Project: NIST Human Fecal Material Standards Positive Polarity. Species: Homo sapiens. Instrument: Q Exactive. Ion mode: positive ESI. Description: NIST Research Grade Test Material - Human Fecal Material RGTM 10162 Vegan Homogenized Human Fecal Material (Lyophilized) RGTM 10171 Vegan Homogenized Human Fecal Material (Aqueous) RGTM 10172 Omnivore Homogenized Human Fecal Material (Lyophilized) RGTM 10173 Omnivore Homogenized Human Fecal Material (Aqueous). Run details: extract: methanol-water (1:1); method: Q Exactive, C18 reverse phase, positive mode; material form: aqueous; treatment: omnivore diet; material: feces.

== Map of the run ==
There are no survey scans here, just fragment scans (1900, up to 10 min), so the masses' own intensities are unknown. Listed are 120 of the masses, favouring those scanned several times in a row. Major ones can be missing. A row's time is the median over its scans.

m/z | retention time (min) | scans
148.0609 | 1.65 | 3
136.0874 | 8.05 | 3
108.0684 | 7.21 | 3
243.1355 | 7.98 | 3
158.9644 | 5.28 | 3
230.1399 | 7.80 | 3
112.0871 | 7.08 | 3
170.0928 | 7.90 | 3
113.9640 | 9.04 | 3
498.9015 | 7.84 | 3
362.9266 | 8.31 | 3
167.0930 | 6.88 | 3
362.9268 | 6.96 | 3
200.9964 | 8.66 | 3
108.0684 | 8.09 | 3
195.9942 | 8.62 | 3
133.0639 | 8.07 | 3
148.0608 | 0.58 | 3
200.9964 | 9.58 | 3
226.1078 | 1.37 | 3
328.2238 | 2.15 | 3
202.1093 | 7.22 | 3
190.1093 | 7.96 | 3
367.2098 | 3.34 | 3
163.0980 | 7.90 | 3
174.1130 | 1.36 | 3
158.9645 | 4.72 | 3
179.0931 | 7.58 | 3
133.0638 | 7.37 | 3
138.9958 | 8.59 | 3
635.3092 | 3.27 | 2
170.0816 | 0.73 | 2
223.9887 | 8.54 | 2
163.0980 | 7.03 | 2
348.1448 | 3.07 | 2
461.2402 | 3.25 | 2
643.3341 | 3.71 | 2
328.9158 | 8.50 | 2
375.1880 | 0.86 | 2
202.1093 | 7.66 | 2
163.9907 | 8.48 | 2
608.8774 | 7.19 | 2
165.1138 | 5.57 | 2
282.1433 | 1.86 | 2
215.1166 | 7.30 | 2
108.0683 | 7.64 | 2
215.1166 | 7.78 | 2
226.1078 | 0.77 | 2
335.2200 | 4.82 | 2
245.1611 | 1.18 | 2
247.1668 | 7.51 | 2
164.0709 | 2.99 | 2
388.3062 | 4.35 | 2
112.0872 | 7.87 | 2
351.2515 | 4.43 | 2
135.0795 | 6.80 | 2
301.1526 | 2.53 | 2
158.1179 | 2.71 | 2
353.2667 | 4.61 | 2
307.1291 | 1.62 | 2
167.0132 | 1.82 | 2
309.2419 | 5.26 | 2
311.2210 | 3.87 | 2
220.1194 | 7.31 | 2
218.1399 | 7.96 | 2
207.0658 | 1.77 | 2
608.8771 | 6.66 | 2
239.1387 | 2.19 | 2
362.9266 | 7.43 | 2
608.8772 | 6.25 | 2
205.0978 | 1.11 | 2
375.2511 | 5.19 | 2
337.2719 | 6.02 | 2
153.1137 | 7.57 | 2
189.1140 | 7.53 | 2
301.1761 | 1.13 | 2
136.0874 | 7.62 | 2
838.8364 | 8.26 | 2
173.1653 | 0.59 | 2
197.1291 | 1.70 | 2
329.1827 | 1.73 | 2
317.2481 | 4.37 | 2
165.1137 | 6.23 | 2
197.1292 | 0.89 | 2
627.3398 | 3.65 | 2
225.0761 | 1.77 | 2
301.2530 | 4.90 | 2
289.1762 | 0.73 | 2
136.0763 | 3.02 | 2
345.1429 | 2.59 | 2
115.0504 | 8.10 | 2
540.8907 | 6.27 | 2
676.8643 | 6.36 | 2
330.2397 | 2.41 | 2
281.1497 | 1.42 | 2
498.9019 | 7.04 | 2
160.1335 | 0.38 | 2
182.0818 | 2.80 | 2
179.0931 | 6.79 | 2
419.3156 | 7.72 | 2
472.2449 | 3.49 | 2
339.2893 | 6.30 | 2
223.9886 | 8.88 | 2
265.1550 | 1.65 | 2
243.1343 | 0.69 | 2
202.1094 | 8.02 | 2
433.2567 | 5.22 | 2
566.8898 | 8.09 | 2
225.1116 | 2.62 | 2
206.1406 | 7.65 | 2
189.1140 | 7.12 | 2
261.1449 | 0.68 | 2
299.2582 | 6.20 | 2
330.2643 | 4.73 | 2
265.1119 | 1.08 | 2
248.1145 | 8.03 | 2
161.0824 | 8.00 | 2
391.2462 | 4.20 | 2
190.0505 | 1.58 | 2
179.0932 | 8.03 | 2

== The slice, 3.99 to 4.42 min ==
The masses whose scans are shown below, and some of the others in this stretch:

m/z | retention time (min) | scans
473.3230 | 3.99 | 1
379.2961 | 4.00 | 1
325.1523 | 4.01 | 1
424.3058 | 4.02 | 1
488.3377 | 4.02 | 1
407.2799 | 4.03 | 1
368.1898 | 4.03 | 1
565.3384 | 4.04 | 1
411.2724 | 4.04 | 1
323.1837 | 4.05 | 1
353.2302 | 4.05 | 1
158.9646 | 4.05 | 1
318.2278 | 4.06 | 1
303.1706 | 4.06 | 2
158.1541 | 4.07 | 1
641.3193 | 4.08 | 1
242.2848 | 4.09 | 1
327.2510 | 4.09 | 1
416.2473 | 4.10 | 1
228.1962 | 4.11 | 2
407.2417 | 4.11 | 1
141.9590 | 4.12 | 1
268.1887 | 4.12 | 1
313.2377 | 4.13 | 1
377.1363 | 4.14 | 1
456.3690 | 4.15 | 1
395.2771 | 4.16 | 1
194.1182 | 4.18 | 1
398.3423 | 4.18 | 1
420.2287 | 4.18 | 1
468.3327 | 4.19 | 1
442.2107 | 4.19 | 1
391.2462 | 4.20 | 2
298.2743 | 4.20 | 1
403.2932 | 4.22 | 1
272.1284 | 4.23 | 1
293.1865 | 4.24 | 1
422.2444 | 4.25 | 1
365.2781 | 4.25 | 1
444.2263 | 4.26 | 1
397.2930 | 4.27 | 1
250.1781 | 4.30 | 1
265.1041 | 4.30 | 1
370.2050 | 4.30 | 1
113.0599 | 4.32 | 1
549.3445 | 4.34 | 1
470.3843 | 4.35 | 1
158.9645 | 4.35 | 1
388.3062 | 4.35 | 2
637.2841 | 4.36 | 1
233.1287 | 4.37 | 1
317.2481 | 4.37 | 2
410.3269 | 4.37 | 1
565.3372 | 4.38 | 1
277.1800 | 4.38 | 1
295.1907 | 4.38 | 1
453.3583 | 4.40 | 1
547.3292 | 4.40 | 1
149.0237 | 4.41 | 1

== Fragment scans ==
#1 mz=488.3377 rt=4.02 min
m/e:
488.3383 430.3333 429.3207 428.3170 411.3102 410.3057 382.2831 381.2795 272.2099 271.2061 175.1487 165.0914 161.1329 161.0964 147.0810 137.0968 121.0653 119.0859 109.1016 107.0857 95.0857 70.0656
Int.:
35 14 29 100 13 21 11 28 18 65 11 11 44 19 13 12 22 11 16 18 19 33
Ion formula C29H46NO5+; adduct and structure open. Class: Steroids and steroid derivatives.
Peak assignments: 70.0656 C4H8N+ | 95.0857 C7H11+ | 107.0857 C8H11+ | 109.1016 C8H13+ | 119.0859 C9H11+ | 121.0653 C8H9O+ | 137.0968 C9H13O+ | 147.0810 C10H11O+ | 161.0964 C11H13O+ | 161.1329 C12H17+ | 165.0914 C10H13O2+ | 175.1487 C13H19+ | 271.2061 C19H27O+ | 381.2795 C26H37O2+ | 410.3057 C27H40NO2+ | 411.3102 C24H43O5+ | 428.3170 C27H42NO3+ | 430.3333 C27H44NO3+ | 488.3383 C29H46NO5+ (precursor)

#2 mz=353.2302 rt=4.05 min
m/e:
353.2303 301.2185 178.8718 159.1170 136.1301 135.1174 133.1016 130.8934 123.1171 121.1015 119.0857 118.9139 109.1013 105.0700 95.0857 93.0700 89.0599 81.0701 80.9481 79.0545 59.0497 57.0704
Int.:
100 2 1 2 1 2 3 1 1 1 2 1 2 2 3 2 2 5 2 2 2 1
Ion C18H34NaO5+, likely [M+Na]+ of C18H34O5; structure open. A better scan would help confirm this.
Peak assignments: 57.0704 C4H9+ | 59.0497 C3H7O+ | 79.0545 C6H7+ | 81.0701 C6H9+ | 93.0700 C7H9+ | 95.0857 C7H11+ | 105.0700 C8H9+ | 109.1013 C8H13+ | 119.0857 C9H11+ | 121.1015 C9H13+ | 123.1171 C9H15+ | 133.1016 C10H13+ | 135.1174 C10H15+ | 159.1170 C12H15+ | 353.2303 C18H34NaO5+ (precursor)

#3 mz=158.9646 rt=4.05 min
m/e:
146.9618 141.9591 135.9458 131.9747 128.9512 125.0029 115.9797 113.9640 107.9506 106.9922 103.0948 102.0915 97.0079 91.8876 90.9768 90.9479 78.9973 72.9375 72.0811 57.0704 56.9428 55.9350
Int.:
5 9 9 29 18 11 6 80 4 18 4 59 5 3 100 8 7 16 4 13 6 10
Reads as salt cluster ion.

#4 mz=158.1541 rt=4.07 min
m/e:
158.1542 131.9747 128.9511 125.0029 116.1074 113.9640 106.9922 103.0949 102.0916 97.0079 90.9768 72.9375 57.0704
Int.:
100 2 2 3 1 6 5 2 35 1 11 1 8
Ion C9H20NO+, likely [M+H]+ of C9H19NO; structure open.
Peak assignments: 57.0704 C4H9+ | 102.0916 C5H12NO+ | 158.1542 C9H20NO+ (precursor)
Ranked candidates for C9H19NO [M+H]+: N-(2-methylpropyl)pentanamide, CCCCC(=O)NCC(C)C: 11% | 3-methyl-N-(2-methylpropyl)butanamide, CC(C)CNC(=O)CC(C)C: 8% | N,N-dibutylformamide, CCCCN(C=O)CCCC: 4% | not listed: 77%

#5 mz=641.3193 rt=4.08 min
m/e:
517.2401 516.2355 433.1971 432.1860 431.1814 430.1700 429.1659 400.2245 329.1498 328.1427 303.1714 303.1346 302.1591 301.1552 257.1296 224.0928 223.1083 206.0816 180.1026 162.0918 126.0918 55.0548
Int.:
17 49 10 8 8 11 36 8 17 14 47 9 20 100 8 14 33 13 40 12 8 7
Candidate ion formulas, none certain: C33H45N4O9+ 0.08. Fragments with one fitting formula: 126.0918 C7H12NO+, 55.0548 C4H7+.

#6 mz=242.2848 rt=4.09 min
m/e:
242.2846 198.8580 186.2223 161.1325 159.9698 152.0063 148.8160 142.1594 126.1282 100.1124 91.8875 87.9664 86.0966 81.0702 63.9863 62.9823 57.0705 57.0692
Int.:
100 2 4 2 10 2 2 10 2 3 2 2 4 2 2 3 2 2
Ion formula C16H36N+; adduct and structure open.

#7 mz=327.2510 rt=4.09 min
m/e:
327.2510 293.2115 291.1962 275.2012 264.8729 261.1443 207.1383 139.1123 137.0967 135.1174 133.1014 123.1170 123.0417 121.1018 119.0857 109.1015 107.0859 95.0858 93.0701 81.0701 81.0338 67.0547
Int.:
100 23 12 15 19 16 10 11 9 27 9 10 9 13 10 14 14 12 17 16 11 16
Fragments with one fitting formula: 123.1170 C9H15+, 121.1018 C9H13+, 119.0857 C9H11+, 109.1015 C8H13+, 107.0859 C8H11+, 95.0858 C7H11+, 93.0701 C7H9+, 81.0701 C6H9+, 81.0338 C5H5O+, 67.0547 C5H7+.

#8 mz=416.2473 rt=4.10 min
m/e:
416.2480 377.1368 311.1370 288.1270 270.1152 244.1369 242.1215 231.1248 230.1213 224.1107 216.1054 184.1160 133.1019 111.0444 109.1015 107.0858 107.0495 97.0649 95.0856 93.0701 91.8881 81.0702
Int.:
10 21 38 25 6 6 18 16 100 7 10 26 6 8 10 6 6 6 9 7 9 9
Ion formula probably C21H38NO5S+. A better scan would help confirm this.
Peak assignments: 81.0702 C6H9+ | 93.0701 C7H9+ | 95.0856 C7H11+ | 97.0649 C6H9O+ | 107.0495 C7H7O+ | 107.0858 C8H11+ | 109.1015 C8H13+ | 111.0444 C6H7O2+ | 133.1019 C10H13+ | 184.1160 C10H18NS+ | 216.1054 C10H18NO2S+ | 224.1107 C12H18NOS+ | 230.1213 C11H20NO2S+ | 242.1215 C12H20NO2S+ | 244.1369 C12H22NO2S+ | 288.1270 C13H22NO4S+ | 416.2480 C21H38NO5S+ (precursor)

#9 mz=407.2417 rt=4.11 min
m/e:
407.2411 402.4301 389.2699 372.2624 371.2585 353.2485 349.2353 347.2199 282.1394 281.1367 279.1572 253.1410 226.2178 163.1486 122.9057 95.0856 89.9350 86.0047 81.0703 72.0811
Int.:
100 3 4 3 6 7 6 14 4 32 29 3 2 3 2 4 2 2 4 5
Ion formula probably C21H36NaO6+.
Peak assignments: 81.0703 C6H9+ | 95.0856 C7H11+ | 163.1486 C12H19+ | 253.1410 C12H22NaO4+ | 279.1572 C14H24NaO4+ | 281.1367 C13H22NaO5+ | 347.2199 C19H32NaO4+ | 349.2353 C19H34NaO4+ | 407.2411 C21H36NaO6+ (precursor)
Ranked candidates for C21H36O6 [M+Na]+: CCC=CCC(OC(C)=O)C(O)C(O)C=CCCCCCCCC(=O)OC: 4% | CCC=CCC(O)C(OC(C)=O)C(O)C=CCCCCCCCC(=O)OC: 3% | CC1CC2OC2(C)CCCC(C)C(O)C(C)C(=O)C(C)(C)C(O)CC(=O)O1: 3% | not listed: 90%

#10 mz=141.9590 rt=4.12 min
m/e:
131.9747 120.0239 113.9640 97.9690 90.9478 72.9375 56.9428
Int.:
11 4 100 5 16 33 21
Reads as inorganic or metal-containing ion.

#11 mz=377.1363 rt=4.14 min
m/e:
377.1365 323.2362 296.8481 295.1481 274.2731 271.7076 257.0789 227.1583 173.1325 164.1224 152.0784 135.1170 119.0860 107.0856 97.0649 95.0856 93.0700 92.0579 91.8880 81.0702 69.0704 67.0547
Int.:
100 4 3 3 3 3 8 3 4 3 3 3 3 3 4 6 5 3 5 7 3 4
Ion formula probably C21H22NaO5+.
Peak assignments: 67.0547 C5H7+ | 69.0704 C5H9+ | 81.0702 C6H9+ | 93.0700 C7H9+ | 95.0856 C7H11+ | 97.0649 C6H9O+ | 107.0856 C8H11+ | 119.0860 C9H11+ | 135.1170 C10H15+ | 173.1325 C13H17+ | 257.0789 C13H14NaO4+ | 377.1365 C21H22NaO5+ (precursor)
Ranked candidates for C21H22O5 [M+Na]+: Licoagrochalcone D, COc1c(C=CC(=O)c2ccc(O)cc2)ccc2c1CC(C(C)(C)O)O2: 10% | COc1cc(O)c2c(c1C(=O)C=Cc1ccccc1)OC(C)(C)C(O)C2: 4% | COc1cc2c(c(O)c1C(=O)C=Cc1ccccc1)CC(O)C(C)(C)O2: 4% | COc1cc(O)c(C(=O)C=Cc2ccccc2)c2c1CC(O)C(C)(C)O2: 3% | not listed: 79%

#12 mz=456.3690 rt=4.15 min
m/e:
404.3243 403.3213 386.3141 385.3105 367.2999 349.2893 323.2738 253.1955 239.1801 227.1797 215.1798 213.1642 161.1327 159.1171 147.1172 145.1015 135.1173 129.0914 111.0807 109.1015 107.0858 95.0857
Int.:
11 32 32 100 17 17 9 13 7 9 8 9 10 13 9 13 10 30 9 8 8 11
Tentatively CC(O)C(O)CCC(C)C1CCC2C3C(O)CC4CC(O)CCC4(C)C3CC(O)C12C or a related isomer (C26H46O5, [M+NH4]+). Class: Steroids and steroid derivatives.
Peak assignments: 95.0857 C7H11+ | 107.0858 C8H11+ | 109.1015 C8H13+ | 111.0807 C7H11O+ | 129.0914 C7H13O2+ | 135.1173 C10H15+ | 145.1015 C11H13+ | 147.1172 C11H15+ | 159.1171 C12H15+ | 161.1327 C12H17+ | 213.1642 C16H21+ | 215.1798 C16H23+ | 227.1797 C17H23+ | 239.1801 C18H23+ | 323.2738 C24H35+ | 367.2999 C26H39O+ | 385.3105 C26H41O2+ | 403.3213 C26H43O3+
Ranked candidates for C26H46O5 [M+NH4]+: CC(O)C(O)CCC(C)C1CCC2C3C(O)CC4CC(O)CCC4(C)C3CC(O)C12C: 22% | CC(CCC(O)CCO)C1CCC2C3C(O)CC4CC(O)CCC4(C)C3CC(O)C12C: 13% | not listed: 65%

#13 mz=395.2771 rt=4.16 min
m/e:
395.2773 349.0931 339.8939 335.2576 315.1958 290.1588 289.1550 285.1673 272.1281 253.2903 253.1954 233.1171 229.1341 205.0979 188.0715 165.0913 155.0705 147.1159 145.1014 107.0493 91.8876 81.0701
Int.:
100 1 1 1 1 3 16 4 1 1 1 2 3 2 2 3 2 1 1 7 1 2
Fragments with one fitting formula: 155.0705 C8H11O3+, 145.1014 C11H13+, 107.0493 C7H7O+, 81.0701 C6H9+.

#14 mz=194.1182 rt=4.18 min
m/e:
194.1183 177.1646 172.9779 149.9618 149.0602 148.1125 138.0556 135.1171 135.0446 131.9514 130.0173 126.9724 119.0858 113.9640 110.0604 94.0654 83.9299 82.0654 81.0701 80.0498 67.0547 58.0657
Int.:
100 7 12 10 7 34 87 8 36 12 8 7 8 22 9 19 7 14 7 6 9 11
Ion C11H16NO2+, likely [M+H]+ of C11H15NO2; structure open.
Peak assignments: 58.0657 C3H8N+ | 67.0547 C5H7+ | 80.0498 C5H6N+ | 81.0701 C6H9+ | 82.0654 C5H8N+ | 94.0654 C6H8N+ | 110.0604 C6H8NO+ | 119.0858 C9H11+ | 135.0446 C8H7O2+ | 135.1171 C10H15+ | 138.0556 C7H8NO2+ | 148.1125 C10H14N+ | 149.0602 C9H9O2+ | 194.1183 C11H16NO2+ (precursor)

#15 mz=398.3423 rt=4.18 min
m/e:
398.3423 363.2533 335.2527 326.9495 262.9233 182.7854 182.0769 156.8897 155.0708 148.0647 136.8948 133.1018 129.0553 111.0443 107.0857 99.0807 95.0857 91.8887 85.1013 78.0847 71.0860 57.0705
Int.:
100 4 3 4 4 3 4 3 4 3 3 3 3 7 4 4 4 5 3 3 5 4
Ion formula C27H44NO+; adduct and structure open. A better scan would help confirm this.

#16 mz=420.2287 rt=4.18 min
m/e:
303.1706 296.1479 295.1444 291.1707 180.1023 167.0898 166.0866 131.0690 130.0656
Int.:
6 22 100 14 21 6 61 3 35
Ion formula probably C25H30N3O3+.
Peak assignments: 130.0656 C9H8N+ | 166.0866 C9H12NO2+ | 180.1023 C10H14NO2+ | 291.1707 C16H23N2O3+ | 295.1444 C18H19N2O2+ | 303.1706 C17H23N2O3+

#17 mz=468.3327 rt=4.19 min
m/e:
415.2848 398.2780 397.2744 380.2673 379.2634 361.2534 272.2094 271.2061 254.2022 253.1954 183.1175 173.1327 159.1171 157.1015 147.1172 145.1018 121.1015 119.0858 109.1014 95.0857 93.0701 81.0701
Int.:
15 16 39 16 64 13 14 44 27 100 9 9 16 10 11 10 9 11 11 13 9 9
Ion C26H46NO6+, likely [M+NH4]+ of C26H42O6; structure open. Class: Steroids and steroid derivatives.
Peak assignments: 81.0701 C6H9+ | 93.0701 C7H9+ | 95.0857 C7H11+ | 109.1014 C8H13+ | 119.0858 C9H11+ | 121.1015 C9H13+ | 145.1018 C11H13+ | 147.1172 C11H15+ | 157.1015 C12H13+ | 159.1171 C12H15+ | 173.1327 C13H17+ | 183.1175 C14H15+ | 253.1954 C19H25+ | 379.2634 C26H35O2+ | 397.2744 C26H37O3+ | 415.2848 C26H39O4+

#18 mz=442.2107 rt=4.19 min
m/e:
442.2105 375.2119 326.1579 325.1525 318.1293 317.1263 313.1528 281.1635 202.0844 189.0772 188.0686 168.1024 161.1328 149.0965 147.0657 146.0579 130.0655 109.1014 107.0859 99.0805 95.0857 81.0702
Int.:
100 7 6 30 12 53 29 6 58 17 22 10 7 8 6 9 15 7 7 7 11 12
Ion C25H29N3NaO3+, likely [M+Na]+ of C25H29N3O3; structure open.
Peak assignments: 81.0702 C6H9+ | 95.0857 C7H11+ | 99.0805 C6H11O+ | 107.0859 C8H11+ | 109.1014 C8H13+ | 130.0655 C9H8N+ | 146.0579 C7H9NNaO+ | 149.0965 C10H13O+ | 161.1328 C12H17+ | 168.1024 C9H14NO2+ | 188.0686 C9H11NNaO2+ | 189.0772 C9H12NNaO2+• | 202.0844 C10H13NNaO2+ | 281.1635 C16H22N2NaO+ | 313.1528 C16H22N2NaO3+ | 317.1263 C18H18N2NaO2+ | 325.1525 C17H22N2NaO3+ | 442.2105 C25H29N3NaO3+ (precursor)

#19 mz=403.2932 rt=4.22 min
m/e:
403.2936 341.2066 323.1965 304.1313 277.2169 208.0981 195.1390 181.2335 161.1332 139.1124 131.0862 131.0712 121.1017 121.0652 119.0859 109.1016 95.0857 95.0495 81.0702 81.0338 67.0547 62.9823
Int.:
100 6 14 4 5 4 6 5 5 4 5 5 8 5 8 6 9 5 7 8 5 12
Ion C22H40N2NaO3+, likely [M+Na]+ of C22H40N2O3; structure open. Another ion of the same compound would help confirm this.
Peak assignments: 67.0547 C5H7+ | 81.0338 C5H5O+ | 81.0702 C6H9+ | 95.0495 C6H7O+ | 95.0857 C7H11+ | 109.1016 C8H13+ | 119.0859 C9H11+ | 121.0652 C8H9O+ | 121.1017 C9H13+ | 131.0712 C6H11O3+ | 131.0862 C10H11+ | 139.1124 C9H15O+ | 161.1332 C12H17+ | 195.1390 C12H19O2+ | 208.0981 C11H14NO3+ | 277.2169 C18H29O2+ | 403.2936 C22H40N2NaO3+ (precursor)

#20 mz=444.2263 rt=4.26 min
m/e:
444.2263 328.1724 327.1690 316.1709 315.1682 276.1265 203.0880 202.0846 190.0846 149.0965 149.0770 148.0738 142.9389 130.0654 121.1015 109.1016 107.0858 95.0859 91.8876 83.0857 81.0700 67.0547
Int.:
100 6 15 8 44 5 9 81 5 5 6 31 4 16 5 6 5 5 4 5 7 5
Ion formula probably C25H31N3NaO3+. A better scan would help confirm this.
Peak assignments: 67.0547 C5H7+ | 81.0700 C6H9+ | 83.0857 C6H11+ | 95.0859 C7H11+ | 107.0858 C8H11+ | 109.1016 C8H13+ | 121.1015 C9H13+ | 130.0654 C9H8N+ | 148.0738 C7H11NNaO+ | 149.0965 C10H13O+ | 190.0846 C9H13NNaO2+ | 202.0846 C10H13NNaO2+ | 315.1682 C16H24N2NaO3+ | 327.1690 C17H24N2NaO3+ | 444.2263 C25H31N3NaO3+ (precursor)

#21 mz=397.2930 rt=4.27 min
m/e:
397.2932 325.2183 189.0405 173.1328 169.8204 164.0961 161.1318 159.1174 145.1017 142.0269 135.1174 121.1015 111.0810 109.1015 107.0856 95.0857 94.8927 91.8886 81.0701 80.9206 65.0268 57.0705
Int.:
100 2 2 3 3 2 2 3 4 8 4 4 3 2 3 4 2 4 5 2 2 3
Ion C21H42NaO5+, likely [M+Na]+ of C21H42O5; structure open. Another ion of the same compound would help confirm this.
Peak assignments: 57.0705 C4H9+ | 81.0701 C6H9+ | 95.0857 C7H11+ | 107.0856 C8H11+ | 109.1015 C8H13+ | 111.0810 C7H11O+ | 121.1015 C9H13+ | 135.1174 C10H15+ | 145.1017 C11H13+ | 159.1174 C12H15+ | 173.1328 C13H17+ | 397.2932 C21H42NaO5+ (precursor)

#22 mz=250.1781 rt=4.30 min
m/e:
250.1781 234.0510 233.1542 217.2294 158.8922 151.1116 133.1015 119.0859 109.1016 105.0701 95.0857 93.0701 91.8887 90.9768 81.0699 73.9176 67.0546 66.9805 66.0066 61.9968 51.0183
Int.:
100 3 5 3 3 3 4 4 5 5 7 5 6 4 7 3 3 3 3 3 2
Ion formula C13H25NNaO2+; adduct and structure open. Another ion of the same compound would help confirm this.
Peak assignments: 67.0546 C5H7+ | 81.0699 C6H9+ | 93.0701 C7H9+ | 95.0857 C7H11+ | 105.0701 C8H9+ | 109.1016 C8H13+ | 119.0859 C9H11+ | 133.1015 C10H13+ | 151.1116 C10H15O+ | 250.1781 C13H25NNaO2+ (precursor)

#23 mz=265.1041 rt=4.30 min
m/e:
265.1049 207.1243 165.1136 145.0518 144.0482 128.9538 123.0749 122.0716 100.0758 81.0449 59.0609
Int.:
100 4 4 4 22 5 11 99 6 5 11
Fragments with one fitting formula: 122.0716 C6H8N3+, 100.0758 C5H10NO+, 81.0449 C4H5N2+, 59.0609 C2H7N2+.

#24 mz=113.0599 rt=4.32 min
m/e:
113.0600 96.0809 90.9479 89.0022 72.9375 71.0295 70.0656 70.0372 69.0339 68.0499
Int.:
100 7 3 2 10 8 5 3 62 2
Likely (Hydroxyethyl)methacrylate, C=C(C)C(=O)OCCO (C6H10O3, [M+H-H2O]+).
Peak assignments: 69.0339 C4H5O+ | 113.0600 C6H9O2+ (precursor)
Ranked candidates for C6H10O3 [M+H-H2O]+: (Hydroxyethyl)methacrylate, C=C(C)C(=O)OCCO: 70% | not listed: 30%

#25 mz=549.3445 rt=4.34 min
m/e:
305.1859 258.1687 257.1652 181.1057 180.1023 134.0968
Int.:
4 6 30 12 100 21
Candidate ion formulas, none certain: C32H45N4O4+ 0.18. Fragments with one fitting formula: 134.0968 C9H12N+.

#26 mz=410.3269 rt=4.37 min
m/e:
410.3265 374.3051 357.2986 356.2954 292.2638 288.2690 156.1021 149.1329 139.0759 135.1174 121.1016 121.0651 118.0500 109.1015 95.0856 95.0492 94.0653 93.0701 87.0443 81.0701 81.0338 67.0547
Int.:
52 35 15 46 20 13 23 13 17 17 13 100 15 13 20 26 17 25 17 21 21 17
Ion formula probably C24H44NO4+.
Peak assignments: 67.0547 C5H7+ | 81.0338 C5H5O+ | 81.0701 C6H9+ | 87.0443 C4H7O2+ | 93.0701 C7H9+ | 94.0653 C6H8N+ | 95.0492 C6H7O+ | 95.0856 C7H11+ | 109.1015 C8H13+ | 118.0500 C4H8NO3+ | 121.0651 C8H9O+ | 121.1016 C9H13+ | 135.1174 C10H15+ | 139.0759 C8H11O2+ | 149.1329 C11H17+ | 156.1021 C8H14NO2+ | 288.2690 C20H34N+ | 292.2638 C19H34NO+ | 356.2954 C24H38NO+ | 374.3051 C24H40NO2+ | 410.3265 C24H44NO4+ (precursor)

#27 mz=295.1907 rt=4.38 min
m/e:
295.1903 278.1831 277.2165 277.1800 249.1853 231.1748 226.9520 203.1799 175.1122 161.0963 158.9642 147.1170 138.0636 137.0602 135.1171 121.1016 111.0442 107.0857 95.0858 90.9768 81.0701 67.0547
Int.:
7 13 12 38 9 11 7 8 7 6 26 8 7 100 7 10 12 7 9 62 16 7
Tentatively 6-Gingerol, CCCCCC(O)CC(=O)CCc1ccc(O)c(OC)c1 or a related isomer (C17H26O4, [M+H]+).
Peak assignments: 67.0547 C5H7+ | 81.0701 C6H9+ | 95.0858 C7H11+ | 107.0857 C8H11+ | 111.0442 C6H7O2+ | 121.1016 C9H13+ | 135.1171 C10H15+ | 137.0602 C8H9O2+ | 147.1170 C11H15+ | 161.0963 C11H13O+ | 175.1122 C12H15O+ | 203.1799 C15H23+ | 231.1748 C16H23O+ | 249.1853 C16H25O2+ | 277.1800 C17H25O3+ | 295.1903 C17H27O4+ (precursor)
Ranked candidates for C17H26O4 [M+H]+: 6-Gingerol, CCCCCC(O)CC(=O)CCc1ccc(O)c(OC)c1: 36% | Nordihydrocapsiate, COc1cc(COC(=O)CCCCCC(C)C)ccc1O: 4% | not listed: 60%

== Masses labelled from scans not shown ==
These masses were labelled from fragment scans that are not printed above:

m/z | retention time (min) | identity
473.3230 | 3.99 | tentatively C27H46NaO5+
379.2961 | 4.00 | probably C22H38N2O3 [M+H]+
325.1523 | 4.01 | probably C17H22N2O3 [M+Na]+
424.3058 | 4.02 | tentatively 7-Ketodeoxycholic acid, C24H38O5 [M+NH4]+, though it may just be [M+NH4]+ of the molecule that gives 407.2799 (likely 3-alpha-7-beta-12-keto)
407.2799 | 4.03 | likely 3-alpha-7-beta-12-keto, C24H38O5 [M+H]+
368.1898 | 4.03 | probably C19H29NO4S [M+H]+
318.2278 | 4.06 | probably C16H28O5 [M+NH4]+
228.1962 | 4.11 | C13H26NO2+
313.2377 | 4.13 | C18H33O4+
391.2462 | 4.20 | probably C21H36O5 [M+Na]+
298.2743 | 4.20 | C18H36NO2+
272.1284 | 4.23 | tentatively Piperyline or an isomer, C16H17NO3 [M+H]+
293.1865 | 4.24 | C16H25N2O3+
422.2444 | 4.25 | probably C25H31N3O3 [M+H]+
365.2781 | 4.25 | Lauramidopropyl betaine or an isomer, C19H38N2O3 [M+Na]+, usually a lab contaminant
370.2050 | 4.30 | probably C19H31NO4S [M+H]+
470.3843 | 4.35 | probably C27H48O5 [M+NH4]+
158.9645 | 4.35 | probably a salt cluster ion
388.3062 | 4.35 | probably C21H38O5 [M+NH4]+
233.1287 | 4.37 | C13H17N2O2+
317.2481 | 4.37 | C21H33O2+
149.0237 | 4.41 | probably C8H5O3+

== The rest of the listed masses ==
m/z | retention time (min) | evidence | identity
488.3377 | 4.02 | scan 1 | C29H46NO5+
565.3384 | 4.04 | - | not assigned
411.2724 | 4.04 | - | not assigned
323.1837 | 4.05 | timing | probably [M+Na]+ of the molecule that gives 318.2278 (C16H28O5)
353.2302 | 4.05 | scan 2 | probably C18H34O5 [M+Na]+
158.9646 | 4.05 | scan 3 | probably a salt cluster ion
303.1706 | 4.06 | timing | probably [M+H]+ of the molecule that gives 325.1523 (C17H22N2O3)
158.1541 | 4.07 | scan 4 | probably C9H19NO [M+H]+
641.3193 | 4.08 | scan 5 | not assigned
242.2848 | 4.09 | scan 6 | probably C16H36N+
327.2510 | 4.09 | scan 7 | not assigned
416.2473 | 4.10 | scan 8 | tentatively C21H38NO5S+
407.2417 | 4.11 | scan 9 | tentatively C21H36NaO6+
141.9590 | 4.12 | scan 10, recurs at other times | probably an inorganic or metal-containing ion (perhaps background, or a peak's tail)
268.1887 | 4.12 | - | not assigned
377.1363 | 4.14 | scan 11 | tentatively C21H22NaO5+
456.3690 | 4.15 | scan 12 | tentatively CC(O)C(O)CCC(C)C1CCC2C3C(O)CC4CC(O)CCC4(C)C3CC(O)C12C or an isomer, C26H46O5 [M+NH4]+
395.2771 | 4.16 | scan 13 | not assigned
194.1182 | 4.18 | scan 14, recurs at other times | probably C11H15NO2 [M+H]+ (perhaps background, or a peak's tail)
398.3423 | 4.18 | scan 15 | probably C27H44NO+
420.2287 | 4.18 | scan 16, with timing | probably [M+H]+ of the molecule that gives 442.2107 (C25H29N3O3)
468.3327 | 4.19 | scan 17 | probably C26H42O6 [M+NH4]+
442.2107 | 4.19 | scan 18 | probably C25H29N3O3 [M+Na]+
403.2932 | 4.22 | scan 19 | probably C22H40N2O3 [M+Na]+
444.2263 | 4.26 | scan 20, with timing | probably [M+Na]+ of the molecule that gives 422.2444 (C25H31N3O3)
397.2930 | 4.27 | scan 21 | probably C21H42O5 [M+Na]+
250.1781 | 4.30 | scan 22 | probably C13H25NNaO2+
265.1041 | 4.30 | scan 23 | not assigned
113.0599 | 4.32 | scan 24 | likely (Hydroxyethyl)methacrylate, C6H10O3 [M+H-H2O]+, usually a lab contaminant
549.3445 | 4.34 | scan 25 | not assigned
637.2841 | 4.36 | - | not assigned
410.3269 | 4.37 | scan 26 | tentatively C24H44NO4+
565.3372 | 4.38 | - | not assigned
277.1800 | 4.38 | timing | probably [M+H-H2O]+ of the molecule that gives 295.1907 (tentatively 6-Gingerol or an isomer)
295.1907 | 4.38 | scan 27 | tentatively 6-Gingerol or an isomer, C17H26O4 [M+H]+
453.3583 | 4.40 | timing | probably [M+H]+ of the molecule that gives 470.3843 (C27H48O5)
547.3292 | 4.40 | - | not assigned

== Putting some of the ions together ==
- At 4.01 min, 2 masses probably come from one molecule, C17H22N2O3: 325.1523 [M+Na]+ and 303.1706 [M+H]+.
- At 4.06 min, 2 masses probably come from one molecule, C16H28O5: 318.2278 [M+NH4]+ and 323.1837 [M+Na]+.
- At 4.19 min, 2 masses probably come from one molecule, C25H29N3O3: 442.2107 [M+Na]+ and 420.2287 [M+H]+.
- At 4.25 min, 2 masses probably come from one molecule, C25H31N3O3: 422.2444 [M+H]+ and 444.2263 [M+Na]+.
- At 4.35 min, 2 masses probably come from one molecule, C27H48O5: 470.3843 [M+NH4]+ and 453.3583 [M+H]+.
- At 4.38 min, 2 masses probably come from one molecule, tentatively 6-Gingerol or an isomer (C17H26O4): 295.1907 [M+H]+ and 277.1800 [M+H-H2O]+.